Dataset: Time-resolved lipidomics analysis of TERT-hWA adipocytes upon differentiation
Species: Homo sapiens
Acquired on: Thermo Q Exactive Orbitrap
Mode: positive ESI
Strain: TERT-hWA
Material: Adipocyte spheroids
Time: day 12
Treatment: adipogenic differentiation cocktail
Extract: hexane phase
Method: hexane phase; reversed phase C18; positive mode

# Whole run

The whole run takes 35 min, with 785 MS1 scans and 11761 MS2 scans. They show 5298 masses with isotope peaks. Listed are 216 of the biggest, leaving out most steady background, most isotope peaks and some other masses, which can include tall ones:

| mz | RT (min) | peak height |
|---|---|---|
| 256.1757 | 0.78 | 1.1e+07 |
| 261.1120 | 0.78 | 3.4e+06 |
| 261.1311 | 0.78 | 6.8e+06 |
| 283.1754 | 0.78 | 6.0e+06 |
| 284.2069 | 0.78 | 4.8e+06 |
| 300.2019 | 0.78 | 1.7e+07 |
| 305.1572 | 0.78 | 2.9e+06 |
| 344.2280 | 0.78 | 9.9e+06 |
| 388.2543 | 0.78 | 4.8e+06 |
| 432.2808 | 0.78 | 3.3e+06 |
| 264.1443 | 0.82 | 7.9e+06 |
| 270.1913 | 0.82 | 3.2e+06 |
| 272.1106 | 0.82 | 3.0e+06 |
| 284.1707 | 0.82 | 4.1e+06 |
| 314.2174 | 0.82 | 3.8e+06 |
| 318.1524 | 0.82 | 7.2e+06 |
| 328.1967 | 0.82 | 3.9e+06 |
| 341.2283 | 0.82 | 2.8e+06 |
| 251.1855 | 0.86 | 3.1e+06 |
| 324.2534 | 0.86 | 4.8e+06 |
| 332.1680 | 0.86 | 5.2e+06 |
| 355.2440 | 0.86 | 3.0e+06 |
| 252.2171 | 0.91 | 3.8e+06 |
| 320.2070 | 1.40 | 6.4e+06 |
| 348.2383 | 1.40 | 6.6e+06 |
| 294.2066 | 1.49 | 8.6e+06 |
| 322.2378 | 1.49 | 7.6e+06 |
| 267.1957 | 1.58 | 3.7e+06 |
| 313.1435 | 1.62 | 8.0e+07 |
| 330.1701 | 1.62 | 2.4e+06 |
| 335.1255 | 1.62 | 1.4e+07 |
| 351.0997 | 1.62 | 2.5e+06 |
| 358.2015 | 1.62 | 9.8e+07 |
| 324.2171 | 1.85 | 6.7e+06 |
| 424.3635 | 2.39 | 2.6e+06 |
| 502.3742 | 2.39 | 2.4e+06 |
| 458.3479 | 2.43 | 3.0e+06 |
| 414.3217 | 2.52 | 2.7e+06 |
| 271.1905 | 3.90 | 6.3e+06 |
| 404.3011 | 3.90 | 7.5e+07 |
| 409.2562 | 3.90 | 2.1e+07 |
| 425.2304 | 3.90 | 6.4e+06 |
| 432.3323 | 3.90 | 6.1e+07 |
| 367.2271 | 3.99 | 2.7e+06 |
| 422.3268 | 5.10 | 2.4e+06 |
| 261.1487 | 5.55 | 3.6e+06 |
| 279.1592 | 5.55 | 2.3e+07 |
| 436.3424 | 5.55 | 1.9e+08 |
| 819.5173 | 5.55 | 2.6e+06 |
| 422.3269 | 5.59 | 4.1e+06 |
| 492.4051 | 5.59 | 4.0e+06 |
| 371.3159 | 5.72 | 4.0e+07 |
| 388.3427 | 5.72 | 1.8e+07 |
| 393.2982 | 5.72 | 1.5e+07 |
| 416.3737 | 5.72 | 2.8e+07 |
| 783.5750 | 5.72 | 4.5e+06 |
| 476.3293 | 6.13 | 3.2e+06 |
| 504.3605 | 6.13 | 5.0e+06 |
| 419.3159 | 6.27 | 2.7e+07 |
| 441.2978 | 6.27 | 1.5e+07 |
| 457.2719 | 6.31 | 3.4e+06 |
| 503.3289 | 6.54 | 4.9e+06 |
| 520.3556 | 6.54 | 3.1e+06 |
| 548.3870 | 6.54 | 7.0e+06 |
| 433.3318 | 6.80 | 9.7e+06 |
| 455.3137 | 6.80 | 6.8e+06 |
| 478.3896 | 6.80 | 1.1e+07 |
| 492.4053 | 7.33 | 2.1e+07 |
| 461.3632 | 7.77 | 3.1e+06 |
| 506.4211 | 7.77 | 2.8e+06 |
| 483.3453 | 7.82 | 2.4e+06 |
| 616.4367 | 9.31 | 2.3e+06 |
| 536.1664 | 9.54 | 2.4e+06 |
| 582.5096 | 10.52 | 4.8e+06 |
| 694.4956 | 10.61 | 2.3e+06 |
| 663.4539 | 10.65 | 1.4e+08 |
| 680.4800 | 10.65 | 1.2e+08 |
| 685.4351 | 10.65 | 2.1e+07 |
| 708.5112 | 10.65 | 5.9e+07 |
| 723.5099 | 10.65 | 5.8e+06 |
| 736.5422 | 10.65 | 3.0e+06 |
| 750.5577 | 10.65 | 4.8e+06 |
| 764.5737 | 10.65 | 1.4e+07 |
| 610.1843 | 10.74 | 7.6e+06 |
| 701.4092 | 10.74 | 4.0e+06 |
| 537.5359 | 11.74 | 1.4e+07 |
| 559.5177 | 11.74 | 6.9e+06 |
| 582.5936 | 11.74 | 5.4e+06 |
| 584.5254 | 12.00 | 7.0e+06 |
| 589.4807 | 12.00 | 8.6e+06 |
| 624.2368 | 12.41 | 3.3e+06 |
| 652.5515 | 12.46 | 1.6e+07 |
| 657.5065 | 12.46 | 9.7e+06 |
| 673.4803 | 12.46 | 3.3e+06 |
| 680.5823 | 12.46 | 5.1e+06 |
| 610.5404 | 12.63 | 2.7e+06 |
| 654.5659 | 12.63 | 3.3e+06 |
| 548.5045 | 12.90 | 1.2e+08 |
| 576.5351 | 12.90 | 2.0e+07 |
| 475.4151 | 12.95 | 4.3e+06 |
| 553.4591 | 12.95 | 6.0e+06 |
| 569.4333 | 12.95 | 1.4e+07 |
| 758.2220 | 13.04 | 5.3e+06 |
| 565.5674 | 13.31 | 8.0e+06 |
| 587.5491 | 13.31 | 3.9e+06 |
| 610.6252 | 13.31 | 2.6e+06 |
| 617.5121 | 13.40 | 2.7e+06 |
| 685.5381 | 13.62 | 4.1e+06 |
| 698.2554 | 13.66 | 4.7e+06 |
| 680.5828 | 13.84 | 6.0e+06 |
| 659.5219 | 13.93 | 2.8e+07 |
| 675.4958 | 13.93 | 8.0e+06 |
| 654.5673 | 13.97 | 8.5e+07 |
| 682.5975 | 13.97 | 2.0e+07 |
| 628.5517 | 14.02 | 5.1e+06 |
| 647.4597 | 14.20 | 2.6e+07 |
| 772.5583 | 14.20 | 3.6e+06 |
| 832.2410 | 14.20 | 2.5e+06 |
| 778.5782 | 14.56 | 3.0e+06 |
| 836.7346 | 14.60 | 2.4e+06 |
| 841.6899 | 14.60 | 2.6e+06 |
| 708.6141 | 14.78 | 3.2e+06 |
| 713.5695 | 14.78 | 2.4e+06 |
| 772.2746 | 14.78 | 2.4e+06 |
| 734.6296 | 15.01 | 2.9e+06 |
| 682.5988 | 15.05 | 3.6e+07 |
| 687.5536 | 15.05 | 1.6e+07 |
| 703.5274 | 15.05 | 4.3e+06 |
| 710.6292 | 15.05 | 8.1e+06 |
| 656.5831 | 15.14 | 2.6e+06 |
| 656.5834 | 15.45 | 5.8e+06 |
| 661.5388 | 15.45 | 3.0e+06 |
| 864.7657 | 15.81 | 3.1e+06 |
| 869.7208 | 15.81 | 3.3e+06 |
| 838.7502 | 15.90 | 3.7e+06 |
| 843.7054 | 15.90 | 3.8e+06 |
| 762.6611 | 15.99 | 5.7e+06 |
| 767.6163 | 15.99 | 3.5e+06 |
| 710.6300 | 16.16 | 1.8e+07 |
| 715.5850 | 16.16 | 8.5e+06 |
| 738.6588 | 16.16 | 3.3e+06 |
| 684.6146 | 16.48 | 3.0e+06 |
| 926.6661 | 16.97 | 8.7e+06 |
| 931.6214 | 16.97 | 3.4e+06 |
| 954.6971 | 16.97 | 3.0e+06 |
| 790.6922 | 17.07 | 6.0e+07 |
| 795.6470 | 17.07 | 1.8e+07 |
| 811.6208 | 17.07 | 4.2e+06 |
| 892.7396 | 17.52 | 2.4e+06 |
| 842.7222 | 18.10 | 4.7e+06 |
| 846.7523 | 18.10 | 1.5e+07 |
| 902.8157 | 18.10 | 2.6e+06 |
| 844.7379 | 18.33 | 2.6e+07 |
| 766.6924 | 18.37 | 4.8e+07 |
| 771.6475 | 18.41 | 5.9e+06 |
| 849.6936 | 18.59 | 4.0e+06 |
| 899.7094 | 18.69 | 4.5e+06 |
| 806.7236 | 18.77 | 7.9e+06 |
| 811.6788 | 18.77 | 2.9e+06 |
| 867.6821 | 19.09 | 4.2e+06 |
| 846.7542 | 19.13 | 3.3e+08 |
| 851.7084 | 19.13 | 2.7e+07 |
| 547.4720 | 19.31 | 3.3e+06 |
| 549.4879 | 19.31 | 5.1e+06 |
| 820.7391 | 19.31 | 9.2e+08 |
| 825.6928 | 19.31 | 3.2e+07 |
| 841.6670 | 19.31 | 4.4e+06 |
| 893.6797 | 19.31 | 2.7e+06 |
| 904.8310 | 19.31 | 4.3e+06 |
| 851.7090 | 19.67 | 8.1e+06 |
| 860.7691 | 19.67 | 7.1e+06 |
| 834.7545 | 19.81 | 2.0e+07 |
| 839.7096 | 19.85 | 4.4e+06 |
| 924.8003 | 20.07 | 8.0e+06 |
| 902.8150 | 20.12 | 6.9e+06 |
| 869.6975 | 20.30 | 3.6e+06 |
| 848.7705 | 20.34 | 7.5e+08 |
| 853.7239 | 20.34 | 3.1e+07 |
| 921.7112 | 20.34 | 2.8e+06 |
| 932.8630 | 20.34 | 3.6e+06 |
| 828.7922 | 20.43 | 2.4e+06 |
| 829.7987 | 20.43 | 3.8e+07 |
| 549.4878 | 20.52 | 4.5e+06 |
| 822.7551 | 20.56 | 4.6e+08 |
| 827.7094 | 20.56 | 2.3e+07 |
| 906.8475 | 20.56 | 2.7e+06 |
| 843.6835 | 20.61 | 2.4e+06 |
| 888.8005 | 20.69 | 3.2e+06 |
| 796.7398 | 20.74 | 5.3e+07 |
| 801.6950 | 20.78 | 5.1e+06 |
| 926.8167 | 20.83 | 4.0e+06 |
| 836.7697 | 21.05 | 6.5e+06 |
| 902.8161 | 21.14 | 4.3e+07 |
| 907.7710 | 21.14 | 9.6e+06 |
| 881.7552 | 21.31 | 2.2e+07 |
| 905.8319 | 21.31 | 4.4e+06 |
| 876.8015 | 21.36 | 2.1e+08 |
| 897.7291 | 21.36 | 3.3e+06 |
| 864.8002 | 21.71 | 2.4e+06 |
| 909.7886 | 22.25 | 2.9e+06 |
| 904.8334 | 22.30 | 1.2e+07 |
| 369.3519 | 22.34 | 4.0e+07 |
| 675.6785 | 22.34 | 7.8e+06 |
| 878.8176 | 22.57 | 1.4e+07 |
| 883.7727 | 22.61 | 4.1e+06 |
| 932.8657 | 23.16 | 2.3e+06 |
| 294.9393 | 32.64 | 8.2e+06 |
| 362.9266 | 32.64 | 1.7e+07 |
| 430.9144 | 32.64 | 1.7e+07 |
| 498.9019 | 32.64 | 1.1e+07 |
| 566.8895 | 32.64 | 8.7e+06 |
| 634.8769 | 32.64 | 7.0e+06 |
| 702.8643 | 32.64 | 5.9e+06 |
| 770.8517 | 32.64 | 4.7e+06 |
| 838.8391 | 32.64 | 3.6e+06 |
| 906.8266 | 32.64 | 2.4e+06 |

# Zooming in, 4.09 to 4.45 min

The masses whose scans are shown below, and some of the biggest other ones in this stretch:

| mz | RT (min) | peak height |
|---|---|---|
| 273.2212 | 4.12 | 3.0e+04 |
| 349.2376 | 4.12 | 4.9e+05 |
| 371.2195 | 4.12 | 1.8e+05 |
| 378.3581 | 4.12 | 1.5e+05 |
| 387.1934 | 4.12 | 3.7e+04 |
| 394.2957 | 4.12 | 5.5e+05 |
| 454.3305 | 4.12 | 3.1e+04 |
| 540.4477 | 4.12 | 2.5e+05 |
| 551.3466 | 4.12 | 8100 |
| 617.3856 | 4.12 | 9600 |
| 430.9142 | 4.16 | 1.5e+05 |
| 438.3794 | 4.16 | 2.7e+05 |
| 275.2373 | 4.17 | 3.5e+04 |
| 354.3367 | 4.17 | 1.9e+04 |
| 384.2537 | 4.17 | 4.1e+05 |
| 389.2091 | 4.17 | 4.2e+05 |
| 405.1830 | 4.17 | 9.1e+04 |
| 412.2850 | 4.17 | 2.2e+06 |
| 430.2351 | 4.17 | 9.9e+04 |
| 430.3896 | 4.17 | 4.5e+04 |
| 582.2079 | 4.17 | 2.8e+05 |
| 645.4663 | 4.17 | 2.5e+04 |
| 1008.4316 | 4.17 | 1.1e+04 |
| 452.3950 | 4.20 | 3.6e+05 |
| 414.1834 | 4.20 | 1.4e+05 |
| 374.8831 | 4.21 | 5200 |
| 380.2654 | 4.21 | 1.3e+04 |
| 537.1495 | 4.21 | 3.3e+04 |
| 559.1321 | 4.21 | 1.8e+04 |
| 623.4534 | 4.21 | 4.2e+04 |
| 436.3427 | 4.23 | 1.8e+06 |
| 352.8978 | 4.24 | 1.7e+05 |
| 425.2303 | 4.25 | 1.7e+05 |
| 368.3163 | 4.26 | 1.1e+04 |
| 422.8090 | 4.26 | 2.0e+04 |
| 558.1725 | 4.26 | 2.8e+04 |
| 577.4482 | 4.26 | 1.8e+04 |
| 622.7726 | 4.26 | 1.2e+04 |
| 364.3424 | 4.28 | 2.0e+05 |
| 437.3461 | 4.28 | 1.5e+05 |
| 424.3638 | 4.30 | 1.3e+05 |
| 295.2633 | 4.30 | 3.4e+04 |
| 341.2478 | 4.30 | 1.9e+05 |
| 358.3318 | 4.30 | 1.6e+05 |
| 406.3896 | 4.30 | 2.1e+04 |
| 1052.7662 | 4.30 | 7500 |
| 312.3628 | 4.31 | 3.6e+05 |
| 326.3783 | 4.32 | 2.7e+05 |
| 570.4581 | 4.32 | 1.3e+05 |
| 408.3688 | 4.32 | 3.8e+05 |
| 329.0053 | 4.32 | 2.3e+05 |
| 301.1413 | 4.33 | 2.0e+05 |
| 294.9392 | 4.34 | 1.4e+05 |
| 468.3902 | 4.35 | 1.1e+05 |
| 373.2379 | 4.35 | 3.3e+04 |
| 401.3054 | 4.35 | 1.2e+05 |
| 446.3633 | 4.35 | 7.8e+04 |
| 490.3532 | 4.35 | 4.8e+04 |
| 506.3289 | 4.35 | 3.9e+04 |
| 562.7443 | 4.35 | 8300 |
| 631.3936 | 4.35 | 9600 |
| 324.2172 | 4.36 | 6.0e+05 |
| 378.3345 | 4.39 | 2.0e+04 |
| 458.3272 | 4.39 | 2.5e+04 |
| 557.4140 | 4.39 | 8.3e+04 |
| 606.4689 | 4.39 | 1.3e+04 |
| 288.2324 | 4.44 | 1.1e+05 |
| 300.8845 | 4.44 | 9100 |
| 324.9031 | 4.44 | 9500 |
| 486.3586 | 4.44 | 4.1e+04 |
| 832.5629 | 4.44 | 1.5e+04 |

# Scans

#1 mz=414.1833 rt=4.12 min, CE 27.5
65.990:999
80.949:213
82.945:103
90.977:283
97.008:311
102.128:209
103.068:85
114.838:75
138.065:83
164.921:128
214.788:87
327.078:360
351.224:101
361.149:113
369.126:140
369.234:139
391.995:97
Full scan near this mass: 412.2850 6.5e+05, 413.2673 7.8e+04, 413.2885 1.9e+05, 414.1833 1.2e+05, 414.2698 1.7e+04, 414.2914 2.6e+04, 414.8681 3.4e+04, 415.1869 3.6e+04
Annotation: Mass differences fit C2H7N to 369.126. By mass alone: 102.128 C6H16N+. No formula scored well. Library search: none.

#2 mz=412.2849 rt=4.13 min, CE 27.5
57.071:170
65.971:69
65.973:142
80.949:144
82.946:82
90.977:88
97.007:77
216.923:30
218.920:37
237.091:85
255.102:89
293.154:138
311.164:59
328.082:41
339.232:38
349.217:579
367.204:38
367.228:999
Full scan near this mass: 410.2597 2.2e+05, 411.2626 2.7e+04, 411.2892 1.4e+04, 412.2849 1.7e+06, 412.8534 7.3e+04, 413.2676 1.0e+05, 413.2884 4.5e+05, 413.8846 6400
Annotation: Mass differences fit C2H7N to 367.228. Candidate ion formulas, none certain: C26H38NO3+, score 0.69. Top candidate: [M+H]+ of C26H37NO3. Under C26H38NO3+: assigned product ions: 367.228 C24H31O3+, 349.217 C24H29O2+, 311.164 C20H23O3+, 255.102 C16H15O3+, 57.071 C4H9+. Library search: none.

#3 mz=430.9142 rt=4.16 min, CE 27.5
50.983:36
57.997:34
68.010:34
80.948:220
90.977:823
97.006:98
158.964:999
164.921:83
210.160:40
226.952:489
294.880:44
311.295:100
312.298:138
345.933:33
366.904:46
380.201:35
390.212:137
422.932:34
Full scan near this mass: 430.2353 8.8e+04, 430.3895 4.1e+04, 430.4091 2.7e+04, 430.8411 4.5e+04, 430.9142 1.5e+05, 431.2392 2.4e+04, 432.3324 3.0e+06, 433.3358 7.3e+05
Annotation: Likely salt cluster ion.

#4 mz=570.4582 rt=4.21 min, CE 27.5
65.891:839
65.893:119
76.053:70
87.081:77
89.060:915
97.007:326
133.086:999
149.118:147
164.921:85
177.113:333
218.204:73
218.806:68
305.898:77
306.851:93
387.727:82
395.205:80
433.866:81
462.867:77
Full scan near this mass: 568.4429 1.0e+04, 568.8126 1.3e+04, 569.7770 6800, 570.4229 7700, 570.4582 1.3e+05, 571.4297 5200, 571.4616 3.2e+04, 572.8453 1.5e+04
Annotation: Assigned product ions: 177.113 C8H17O4+, 133.086 C6H13O3+, 89.060 C4H9O2+. Tentatively CCCCCCCCCCCCCOCCOCCOCCOCCOCCOCCOCCOCCO or a related isomer (C29H60O9, [M+NH4]+).
Candidates for C29H60O9 [M+NH4]+, with the chance of each:
10% CCCCCCCCCCCCCOCCOCCOCCOCCOCCOCCOCCOCCO
9% CCCCCCCCOCCOCCOCCOCCOCCOCCOCCOCCOCCCCC
8% CCCCCCCOCCOCCOCCOCCOCCOCCOCCOCCOCCCCCC
73% something else

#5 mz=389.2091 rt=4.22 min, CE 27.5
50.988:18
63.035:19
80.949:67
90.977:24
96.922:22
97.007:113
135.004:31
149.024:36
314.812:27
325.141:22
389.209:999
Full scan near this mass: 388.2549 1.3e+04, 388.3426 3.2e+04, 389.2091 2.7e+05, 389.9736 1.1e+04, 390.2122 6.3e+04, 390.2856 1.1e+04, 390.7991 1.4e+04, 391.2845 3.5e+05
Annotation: The ion is C24H30NaO3+. This ion alone may not settle the call.

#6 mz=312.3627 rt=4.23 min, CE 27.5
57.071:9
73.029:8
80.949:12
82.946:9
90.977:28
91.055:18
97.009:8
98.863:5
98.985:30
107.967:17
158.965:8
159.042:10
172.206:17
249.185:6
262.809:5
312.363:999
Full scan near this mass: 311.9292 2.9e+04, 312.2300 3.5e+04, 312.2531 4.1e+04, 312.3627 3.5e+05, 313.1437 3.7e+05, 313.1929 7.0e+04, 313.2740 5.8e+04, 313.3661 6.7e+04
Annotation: By mass alone: 172.206 C11H26N+, 91.055 C7H7+, 73.029 C3H5O2+, 57.071 C4H9+. Possible markers: 91.055 (benzyl or tropylium). No formula scored well. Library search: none.

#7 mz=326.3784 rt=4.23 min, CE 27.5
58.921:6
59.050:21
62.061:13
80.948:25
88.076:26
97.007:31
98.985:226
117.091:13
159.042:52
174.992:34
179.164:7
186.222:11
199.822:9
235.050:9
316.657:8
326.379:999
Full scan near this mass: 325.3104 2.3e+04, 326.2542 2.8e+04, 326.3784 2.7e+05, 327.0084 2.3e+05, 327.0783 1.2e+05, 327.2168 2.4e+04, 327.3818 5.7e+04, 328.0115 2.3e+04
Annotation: By mass alone: 117.091 C6H13O2+, 88.076 C4H10NO+, 62.061 C2H8NO+, 59.050 C3H7O+. No formula scored well. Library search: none.

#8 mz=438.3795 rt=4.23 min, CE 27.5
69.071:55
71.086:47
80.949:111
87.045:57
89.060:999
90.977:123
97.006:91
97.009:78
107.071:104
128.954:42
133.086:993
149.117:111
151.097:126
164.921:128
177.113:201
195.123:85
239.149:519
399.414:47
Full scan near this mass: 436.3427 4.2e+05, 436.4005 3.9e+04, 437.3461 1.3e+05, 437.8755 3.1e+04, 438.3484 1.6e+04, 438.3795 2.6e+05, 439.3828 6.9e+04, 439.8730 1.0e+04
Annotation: Peaks explained: 239.149 C10H23O6+, 195.123 C8H19O5+, 151.097 C6H15O4+, 149.117 C7H17O3+, 107.071 C4H11O3+, 87.045 C4H7O2+. C23H52NO6+; most likely C23H48O6 as [M+NH4]+. No structure assigned. Class: Organooxygen compounds.
Candidates for C23H48O6 [M+NH4]+, with the chance of each:
13% 2-[2-[2-[2-(2-tridecoxyethoxy)ethoxy]ethoxy]ethoxy]ethanol, CCCCCCCCCCCCCOCCOCCOCCOCCOCCO
8% CCCCCCCCCCCC(C)OCCOCCOCCOCCOCCO (in silico)
3% CCCCCCCC(CCCCC)OCCOCCOCCOCCOCCO
76% something else

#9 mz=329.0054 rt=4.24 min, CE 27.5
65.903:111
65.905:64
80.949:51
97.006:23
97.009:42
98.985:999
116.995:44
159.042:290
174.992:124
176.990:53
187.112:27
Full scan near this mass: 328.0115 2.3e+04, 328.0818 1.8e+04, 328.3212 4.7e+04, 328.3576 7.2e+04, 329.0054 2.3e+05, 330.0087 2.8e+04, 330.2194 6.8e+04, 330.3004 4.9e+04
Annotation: Tentative composition C9H19Cl3O4P+. What was isolated is the M+2 isotope of that ion.

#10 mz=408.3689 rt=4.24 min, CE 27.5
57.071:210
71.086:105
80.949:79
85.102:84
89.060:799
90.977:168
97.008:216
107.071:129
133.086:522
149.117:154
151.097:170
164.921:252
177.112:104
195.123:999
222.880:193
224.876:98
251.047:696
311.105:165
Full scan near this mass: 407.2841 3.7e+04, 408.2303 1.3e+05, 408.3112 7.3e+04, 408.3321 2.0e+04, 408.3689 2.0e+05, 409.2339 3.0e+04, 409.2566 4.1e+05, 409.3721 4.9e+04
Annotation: Peaks explained: 195.123 C8H19O5+, 151.097 C6H15O4+, 57.071 C4H9+. Tentative composition C22H50NO5+. The spectrum may be mixed.
Candidates for C22H46O5 [M+NH4]+, with the chance of each:
39% 2-[2-[2-(2-tetradecoxyethoxy)ethoxy]ethoxy]ethanol, CCCCCCCCCCCCCCOCCOCCOCCOCCO
3% CCCCCCCCCCCCC(C)OCCOCCOCCOCCO (in silico)
58% something else

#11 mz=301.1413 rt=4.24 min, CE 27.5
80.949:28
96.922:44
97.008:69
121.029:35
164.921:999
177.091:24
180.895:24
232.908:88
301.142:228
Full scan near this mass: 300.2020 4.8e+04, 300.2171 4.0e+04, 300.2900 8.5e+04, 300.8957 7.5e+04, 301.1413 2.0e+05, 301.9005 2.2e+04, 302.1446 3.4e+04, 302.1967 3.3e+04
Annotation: The ion is C16H22NaO4+. This ion alone may not settle the call. Some main peaks are unassigned, so the spectrum may be mixed.

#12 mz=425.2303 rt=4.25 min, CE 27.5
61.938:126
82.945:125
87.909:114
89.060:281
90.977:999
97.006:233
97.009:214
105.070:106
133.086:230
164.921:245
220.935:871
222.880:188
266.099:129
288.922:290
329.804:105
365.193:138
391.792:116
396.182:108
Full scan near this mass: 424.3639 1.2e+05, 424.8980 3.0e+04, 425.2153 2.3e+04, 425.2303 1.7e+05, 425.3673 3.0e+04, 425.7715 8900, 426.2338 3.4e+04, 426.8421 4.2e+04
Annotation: The ion is C21H38KO6+. This ion alone may not settle the call. Some main peaks are unassigned, so the spectrum may be mixed.

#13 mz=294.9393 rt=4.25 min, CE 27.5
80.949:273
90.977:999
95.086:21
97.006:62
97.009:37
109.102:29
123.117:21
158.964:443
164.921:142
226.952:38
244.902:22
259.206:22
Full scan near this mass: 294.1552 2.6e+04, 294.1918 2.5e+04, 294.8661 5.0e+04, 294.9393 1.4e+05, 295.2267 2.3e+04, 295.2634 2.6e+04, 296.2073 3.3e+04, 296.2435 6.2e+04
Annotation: Likely salt cluster ion. The spectrum may be mixed.

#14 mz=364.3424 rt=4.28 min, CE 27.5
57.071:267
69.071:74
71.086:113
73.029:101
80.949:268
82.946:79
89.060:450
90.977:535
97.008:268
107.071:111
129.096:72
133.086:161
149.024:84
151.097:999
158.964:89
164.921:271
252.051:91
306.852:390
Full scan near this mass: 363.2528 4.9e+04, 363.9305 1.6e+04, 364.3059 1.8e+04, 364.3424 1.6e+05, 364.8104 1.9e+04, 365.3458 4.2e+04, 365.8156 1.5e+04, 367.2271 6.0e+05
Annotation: Fragments: 151.097 C6H15O4+, 107.071 C4H11O3+, 71.086 C5H11+, 57.071 C4H9+. Tentatively 2-[2-(2-tetradecoxyethoxy)ethoxy]ethanol, CCCCCCCCCCCCCCOCCOCCOCCO or a related isomer (C20H42O4, [M+NH4]+).

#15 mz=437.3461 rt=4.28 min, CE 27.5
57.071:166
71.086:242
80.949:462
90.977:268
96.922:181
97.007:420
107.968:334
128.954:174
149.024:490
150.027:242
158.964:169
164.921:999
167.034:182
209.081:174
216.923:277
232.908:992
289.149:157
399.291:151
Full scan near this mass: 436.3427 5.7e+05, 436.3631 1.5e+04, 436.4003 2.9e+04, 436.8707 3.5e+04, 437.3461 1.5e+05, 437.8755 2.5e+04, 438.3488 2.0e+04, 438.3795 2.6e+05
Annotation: The ion is C26H46NO4+. What was isolated is the M+1 isotope of that ion.

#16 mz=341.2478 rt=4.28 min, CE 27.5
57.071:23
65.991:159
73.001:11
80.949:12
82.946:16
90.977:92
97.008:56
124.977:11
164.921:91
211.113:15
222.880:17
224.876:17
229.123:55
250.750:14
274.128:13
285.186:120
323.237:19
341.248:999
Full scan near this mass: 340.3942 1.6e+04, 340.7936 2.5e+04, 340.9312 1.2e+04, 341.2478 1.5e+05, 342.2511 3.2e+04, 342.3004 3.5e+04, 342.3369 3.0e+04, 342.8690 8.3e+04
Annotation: Mass differences fit H2O to 323.237, C4H8 to 285.186. Assigned product ions: 323.237 C23H31O+, 285.186 C19H25O2+, 229.123 C15H17O2+, 57.071 C4H9+. Tentative composition C23H33O2+.

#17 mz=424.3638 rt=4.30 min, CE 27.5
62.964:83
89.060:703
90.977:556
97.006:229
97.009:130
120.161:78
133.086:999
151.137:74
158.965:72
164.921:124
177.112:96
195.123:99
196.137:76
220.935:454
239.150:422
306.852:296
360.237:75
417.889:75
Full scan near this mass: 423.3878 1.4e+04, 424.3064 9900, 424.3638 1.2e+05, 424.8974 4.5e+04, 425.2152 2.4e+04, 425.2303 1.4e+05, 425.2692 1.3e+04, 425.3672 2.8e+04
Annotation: Likely Laureth-5, CCCCCCCCCCCCOCCOCCOCCOCCOCCO or a close isomer (C22H46O6, [M+NH4]+). Class: Organooxygen compounds. This scan alone may not settle the call.

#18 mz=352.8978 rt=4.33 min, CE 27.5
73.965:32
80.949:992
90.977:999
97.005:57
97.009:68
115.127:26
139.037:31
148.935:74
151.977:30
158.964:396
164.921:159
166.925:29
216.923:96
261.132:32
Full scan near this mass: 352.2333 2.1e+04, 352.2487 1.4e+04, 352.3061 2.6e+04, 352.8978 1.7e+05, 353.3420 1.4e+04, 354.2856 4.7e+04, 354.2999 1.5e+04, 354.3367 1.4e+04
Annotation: Likely inorganic or metal-containing ion.

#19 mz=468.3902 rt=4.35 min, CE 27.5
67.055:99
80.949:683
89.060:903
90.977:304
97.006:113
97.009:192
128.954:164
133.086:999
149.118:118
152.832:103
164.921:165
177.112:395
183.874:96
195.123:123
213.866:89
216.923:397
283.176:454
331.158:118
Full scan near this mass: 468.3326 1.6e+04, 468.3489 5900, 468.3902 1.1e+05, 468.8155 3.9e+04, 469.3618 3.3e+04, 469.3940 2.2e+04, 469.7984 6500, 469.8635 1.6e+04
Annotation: Assigned product ions: 283.176 C12H27O7+, 195.123 C8H19O5+, 149.118 C7H17O3+. C24H54NO7+; most likely C24H50O7 as [M+NH4]+. No structure assigned. Class: Organooxygen compounds.
Candidates for C24H50O7 [M+NH4]+, with the chance of each:
19% Hexaethylene glycol monododecyl ether, CCCCCCCCCCCCOCCOCCOCCOCCOCCOCCO
81% something else

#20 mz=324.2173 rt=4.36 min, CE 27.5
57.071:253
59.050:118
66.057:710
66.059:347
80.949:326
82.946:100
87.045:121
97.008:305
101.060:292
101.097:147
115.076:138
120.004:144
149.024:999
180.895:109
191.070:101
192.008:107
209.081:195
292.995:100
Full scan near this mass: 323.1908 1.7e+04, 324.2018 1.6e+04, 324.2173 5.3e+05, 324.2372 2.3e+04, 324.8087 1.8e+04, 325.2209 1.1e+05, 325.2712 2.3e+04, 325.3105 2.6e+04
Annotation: Fragments: 149.024 C8H5O3+, 101.060 C5H9O2+, 57.071 C4H9+. Tentative composition C18H30NO4+.

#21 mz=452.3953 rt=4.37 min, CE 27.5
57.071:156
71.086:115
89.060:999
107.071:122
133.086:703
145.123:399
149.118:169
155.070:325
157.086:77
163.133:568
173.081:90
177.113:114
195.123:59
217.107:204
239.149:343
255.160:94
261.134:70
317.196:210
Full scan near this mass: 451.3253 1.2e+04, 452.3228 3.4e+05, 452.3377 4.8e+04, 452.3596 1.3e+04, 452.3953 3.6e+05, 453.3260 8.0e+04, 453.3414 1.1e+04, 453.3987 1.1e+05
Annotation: Fragment formulas: 239.149 C10H23O6+, 163.133 C8H19O3+, 145.123 C8H17O2+. C24H54NO6+; most likely C24H50O6 as [M+NH4]+. No structure assigned. The spectrum may be mixed.
Candidates for C24H50O6 [M+NH4]+, with the chance of each:
20% CCCCCCCCCCCCCCOCCOCCOCCOCCOCCO
9% CCCCCCCCCCOCCOCCOCCOCCOCCOCCCC
71% something else

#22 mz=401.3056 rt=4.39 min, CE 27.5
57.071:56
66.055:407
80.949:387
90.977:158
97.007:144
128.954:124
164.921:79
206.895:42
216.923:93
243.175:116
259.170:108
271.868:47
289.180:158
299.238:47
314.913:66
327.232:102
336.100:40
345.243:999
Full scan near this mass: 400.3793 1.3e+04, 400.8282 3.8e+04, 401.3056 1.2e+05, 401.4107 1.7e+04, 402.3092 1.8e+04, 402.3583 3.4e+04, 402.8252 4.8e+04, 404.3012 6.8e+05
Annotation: Mass differences fit C4H8 to 345.243. Assigned ions: 345.243 C22H33O3+, 289.180 C18H25O3+, 259.170 C17H23O2+, 243.175 C17H23O+. Tentative composition C26H41O3+.

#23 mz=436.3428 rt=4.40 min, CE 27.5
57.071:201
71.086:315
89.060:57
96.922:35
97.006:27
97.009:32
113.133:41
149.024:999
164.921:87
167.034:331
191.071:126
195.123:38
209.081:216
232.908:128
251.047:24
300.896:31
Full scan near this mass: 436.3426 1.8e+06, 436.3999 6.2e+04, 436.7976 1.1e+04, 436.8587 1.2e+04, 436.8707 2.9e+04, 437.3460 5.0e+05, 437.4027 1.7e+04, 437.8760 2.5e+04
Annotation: Fragment formulas: 209.081 C11H13O4+, 167.034 C8H7O4+, 149.024 C8H5O3+, 71.086 C5H11+. Tentatively Diisononyl phthalate, CC(C)CCCCCCOC(=O)c1ccccc1C(=O)OCCCCCCC(C)C or a related isomer (C26H42O4, [M+NH4]+). Class: Benzene and substituted derivatives.
Candidates for C26H42O4 [M+NH4]+, with the chance of each:
27% Diisononyl phthalate, CC(C)CCCCCCOC(=O)c1ccccc1C(=O)OCCCCCCC(C)C
3% 3-O-pentadecyl 1-O-propyl benzene-1,3-dicarboxylate, CCCCCCCCCCCCCCCOC(=O)c1cccc(C(=O)OCCC)c1
3% Dinonyl phthalate, CCCCCCCCCOC(=O)c1ccccc1C(=O)OCCCCCCCCC
3% Octyl decyl phthalate, CCCCCCCCCCOC(=O)c1ccccc1C(=O)OCCCCCCCC
64% something else

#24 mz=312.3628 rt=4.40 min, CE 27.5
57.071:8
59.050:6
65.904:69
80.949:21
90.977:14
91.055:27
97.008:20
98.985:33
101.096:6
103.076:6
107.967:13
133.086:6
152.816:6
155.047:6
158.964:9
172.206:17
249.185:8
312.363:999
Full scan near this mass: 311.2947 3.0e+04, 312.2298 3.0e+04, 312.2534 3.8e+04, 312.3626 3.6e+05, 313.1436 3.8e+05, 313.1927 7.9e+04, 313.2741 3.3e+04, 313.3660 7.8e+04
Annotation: By mass alone: 172.206 C11H26N+, 103.076 C5H11O2+, 91.055 C7H7+, 59.050 C3H7O+, 57.071 C4H9+. Possible markers: 91.055 (benzyl or tropylium). No formula scored well. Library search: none.

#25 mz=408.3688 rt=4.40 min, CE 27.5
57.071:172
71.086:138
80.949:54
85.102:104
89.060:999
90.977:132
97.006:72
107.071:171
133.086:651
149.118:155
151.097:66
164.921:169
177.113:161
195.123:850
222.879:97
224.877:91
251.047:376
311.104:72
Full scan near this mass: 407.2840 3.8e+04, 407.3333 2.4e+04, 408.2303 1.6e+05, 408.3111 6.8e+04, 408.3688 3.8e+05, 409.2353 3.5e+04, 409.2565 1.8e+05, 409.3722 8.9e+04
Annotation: Fragments: 195.123 C8H19O5+, 149.118 C7H17O3+, 107.071 C4H11O3+, 57.071 C4H9+. Tentative composition C22H50NO5+.
Candidates for C22H46O5 [M+NH4]+, with the chance of each:
39% 2-[2-[2-(2-tetradecoxyethoxy)ethoxy]ethoxy]ethanol, CCCCCCCCCCCCCCOCCOCCOCCOCCO
3% CCCCCCCCCCCCC(C)OCCOCCOCCOCCO (in silico)
58% something else

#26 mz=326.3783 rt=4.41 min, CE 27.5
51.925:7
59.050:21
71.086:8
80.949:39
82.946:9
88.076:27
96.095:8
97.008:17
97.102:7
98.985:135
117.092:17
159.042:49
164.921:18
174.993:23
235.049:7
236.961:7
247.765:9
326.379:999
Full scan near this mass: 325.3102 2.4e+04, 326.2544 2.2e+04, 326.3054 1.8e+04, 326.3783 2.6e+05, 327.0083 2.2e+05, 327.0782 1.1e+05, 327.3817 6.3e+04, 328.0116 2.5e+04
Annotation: Tentative composition C22H48N+. This spectrum alone may not be enough to confirm it.

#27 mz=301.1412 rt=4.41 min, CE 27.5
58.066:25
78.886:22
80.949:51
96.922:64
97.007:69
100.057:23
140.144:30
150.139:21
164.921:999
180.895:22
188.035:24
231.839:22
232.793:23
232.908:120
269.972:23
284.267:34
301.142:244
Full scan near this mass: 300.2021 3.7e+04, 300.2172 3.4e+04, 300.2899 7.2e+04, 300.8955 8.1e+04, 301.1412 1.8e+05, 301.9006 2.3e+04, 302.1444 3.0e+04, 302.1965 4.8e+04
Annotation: The ion is C16H22NaO4+. This ion alone may not settle the call. Some main peaks are unassigned, so the spectrum may be mixed.

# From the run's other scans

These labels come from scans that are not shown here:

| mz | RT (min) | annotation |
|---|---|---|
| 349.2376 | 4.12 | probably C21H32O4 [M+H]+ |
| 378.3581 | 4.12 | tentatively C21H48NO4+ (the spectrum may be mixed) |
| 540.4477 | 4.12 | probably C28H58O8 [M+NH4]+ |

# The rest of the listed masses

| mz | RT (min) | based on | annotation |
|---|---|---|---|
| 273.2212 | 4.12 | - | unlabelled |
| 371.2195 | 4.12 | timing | probably [M+Na]+ of the molecule that gives 349.2376 (C21H32O4) |
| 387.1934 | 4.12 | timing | probably [M+K]+ of the molecule that gives 349.2376 (C21H32O4) |
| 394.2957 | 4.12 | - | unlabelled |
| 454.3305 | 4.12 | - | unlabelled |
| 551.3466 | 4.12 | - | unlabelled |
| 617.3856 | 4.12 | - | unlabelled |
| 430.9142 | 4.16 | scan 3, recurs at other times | probably a salt cluster ion (perhaps background, or a peak's tail) |
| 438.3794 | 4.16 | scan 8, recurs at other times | probably C23H48O6 [M+NH4]+ (perhaps background, or a peak's tail) |
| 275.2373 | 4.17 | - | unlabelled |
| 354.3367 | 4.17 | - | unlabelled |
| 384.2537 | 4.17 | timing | probably [M+NH4]+ of the molecule that gives 389.2091 (C24H30O3) |
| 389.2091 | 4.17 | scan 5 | probably C24H30NaO3+, which with 384.2537 and 405.1830 fits [M+Na]+ of C24H30O3 |
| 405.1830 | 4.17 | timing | probably [M+K]+ of the molecule that gives 389.2091 (C24H30O3) |
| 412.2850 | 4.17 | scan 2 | unlabelled |
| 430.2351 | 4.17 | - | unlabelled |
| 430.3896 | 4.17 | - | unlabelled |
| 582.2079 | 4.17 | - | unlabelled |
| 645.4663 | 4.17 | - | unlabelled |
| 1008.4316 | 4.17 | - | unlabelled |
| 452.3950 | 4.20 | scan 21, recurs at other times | probably C24H50O6 [M+NH4]+ (the spectrum may be mixed) (perhaps background, or a peak's tail) |
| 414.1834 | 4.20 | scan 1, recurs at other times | unlabelled (perhaps background, or a peak's tail) |
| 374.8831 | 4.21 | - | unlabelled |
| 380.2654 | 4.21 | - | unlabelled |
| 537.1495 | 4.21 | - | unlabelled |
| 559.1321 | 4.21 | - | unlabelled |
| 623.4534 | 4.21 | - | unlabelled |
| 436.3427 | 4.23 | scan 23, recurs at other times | tentatively Diisononyl phthalate or an isomer, C26H42O4 [M+NH4]+, usually a lab contaminant (perhaps background, or a peak's tail) |
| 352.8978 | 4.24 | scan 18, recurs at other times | probably an inorganic or metal-containing ion (perhaps background, or a peak's tail) |
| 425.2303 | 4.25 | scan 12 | probably C21H38KO6+ (the spectrum may be mixed) |
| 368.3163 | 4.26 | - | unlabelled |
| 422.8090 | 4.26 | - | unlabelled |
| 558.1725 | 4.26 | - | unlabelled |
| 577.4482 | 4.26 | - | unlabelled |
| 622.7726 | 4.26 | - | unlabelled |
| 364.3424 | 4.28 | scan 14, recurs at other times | tentatively 2-[2-(2-tetradecoxyethoxy)ethoxy]ethanol or an isomer, C20H42O4 [M+NH4]+, usually a lab contaminant (perhaps background, or a peak's tail) |
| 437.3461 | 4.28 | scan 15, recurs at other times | perhaps an isotope peak of C26H46NO4+ (perhaps background, or a peak's tail) |
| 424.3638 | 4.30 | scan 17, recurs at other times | likely Laureth-5 or an isomer, C22H46O6 [M+NH4]+, usually a lab contaminant (perhaps background, or a peak's tail) |
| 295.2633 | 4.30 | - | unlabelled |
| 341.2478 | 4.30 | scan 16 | tentatively C23H33O2+ |
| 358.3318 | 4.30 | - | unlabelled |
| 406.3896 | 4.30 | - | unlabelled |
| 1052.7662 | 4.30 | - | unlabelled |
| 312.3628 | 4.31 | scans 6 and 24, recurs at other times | unlabelled (perhaps background, or a peak's tail) |
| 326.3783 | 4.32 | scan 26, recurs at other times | tentatively C22H48N+ (perhaps background, or a peak's tail) |
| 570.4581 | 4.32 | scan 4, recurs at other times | tentatively CCCCCCCCCCCCCOCCOCCOCCOCCOCCOCCOCCOCCO or an isomer, C29H60O9 [M+NH4]+, usually a lab contaminant (perhaps background, or a peak's tail) |
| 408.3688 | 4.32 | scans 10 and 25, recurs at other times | tentatively C22H50NO5+ (the spectrum may be mixed) (perhaps background, or a peak's tail) |
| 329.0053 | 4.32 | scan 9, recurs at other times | perhaps an isotope peak of C9H19Cl3O4P+ (perhaps background, or a peak's tail) |
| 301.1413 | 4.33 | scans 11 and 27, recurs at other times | probably C16H22NaO4+ (the spectrum may be mixed) (perhaps background, or a peak's tail) |
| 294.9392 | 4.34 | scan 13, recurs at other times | probably a salt cluster ion (perhaps background, or a peak's tail) |
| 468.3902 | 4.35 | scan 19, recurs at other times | probably C24H50O7 [M+NH4]+ (perhaps background, or a peak's tail) |
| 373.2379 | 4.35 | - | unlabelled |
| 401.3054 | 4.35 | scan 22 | tentatively C26H41O3+ |
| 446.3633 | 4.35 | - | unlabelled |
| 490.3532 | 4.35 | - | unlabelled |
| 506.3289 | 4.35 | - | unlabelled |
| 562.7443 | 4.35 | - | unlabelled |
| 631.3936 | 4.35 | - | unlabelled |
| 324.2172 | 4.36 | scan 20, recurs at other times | tentatively C18H30NO4+ (perhaps background, or a peak's tail) |
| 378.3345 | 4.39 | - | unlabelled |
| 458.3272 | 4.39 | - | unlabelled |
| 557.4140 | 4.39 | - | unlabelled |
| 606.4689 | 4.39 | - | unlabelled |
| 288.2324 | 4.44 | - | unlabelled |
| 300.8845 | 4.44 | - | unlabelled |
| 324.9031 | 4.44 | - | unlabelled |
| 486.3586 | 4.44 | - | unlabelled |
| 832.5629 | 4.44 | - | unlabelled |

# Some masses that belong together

- At 4.12 min, 3 masses probably come from one molecule, C21H32O4: 349.2376 [M+H]+, 371.2195 [M+Na]+ and 387.1934 [M+K]+.
- At 4.17 min, 3 masses probably come from one molecule, C24H30O3: 389.2091 [M+Na]+, 384.2537 [M+NH4]+ and 405.1830 [M+K]+.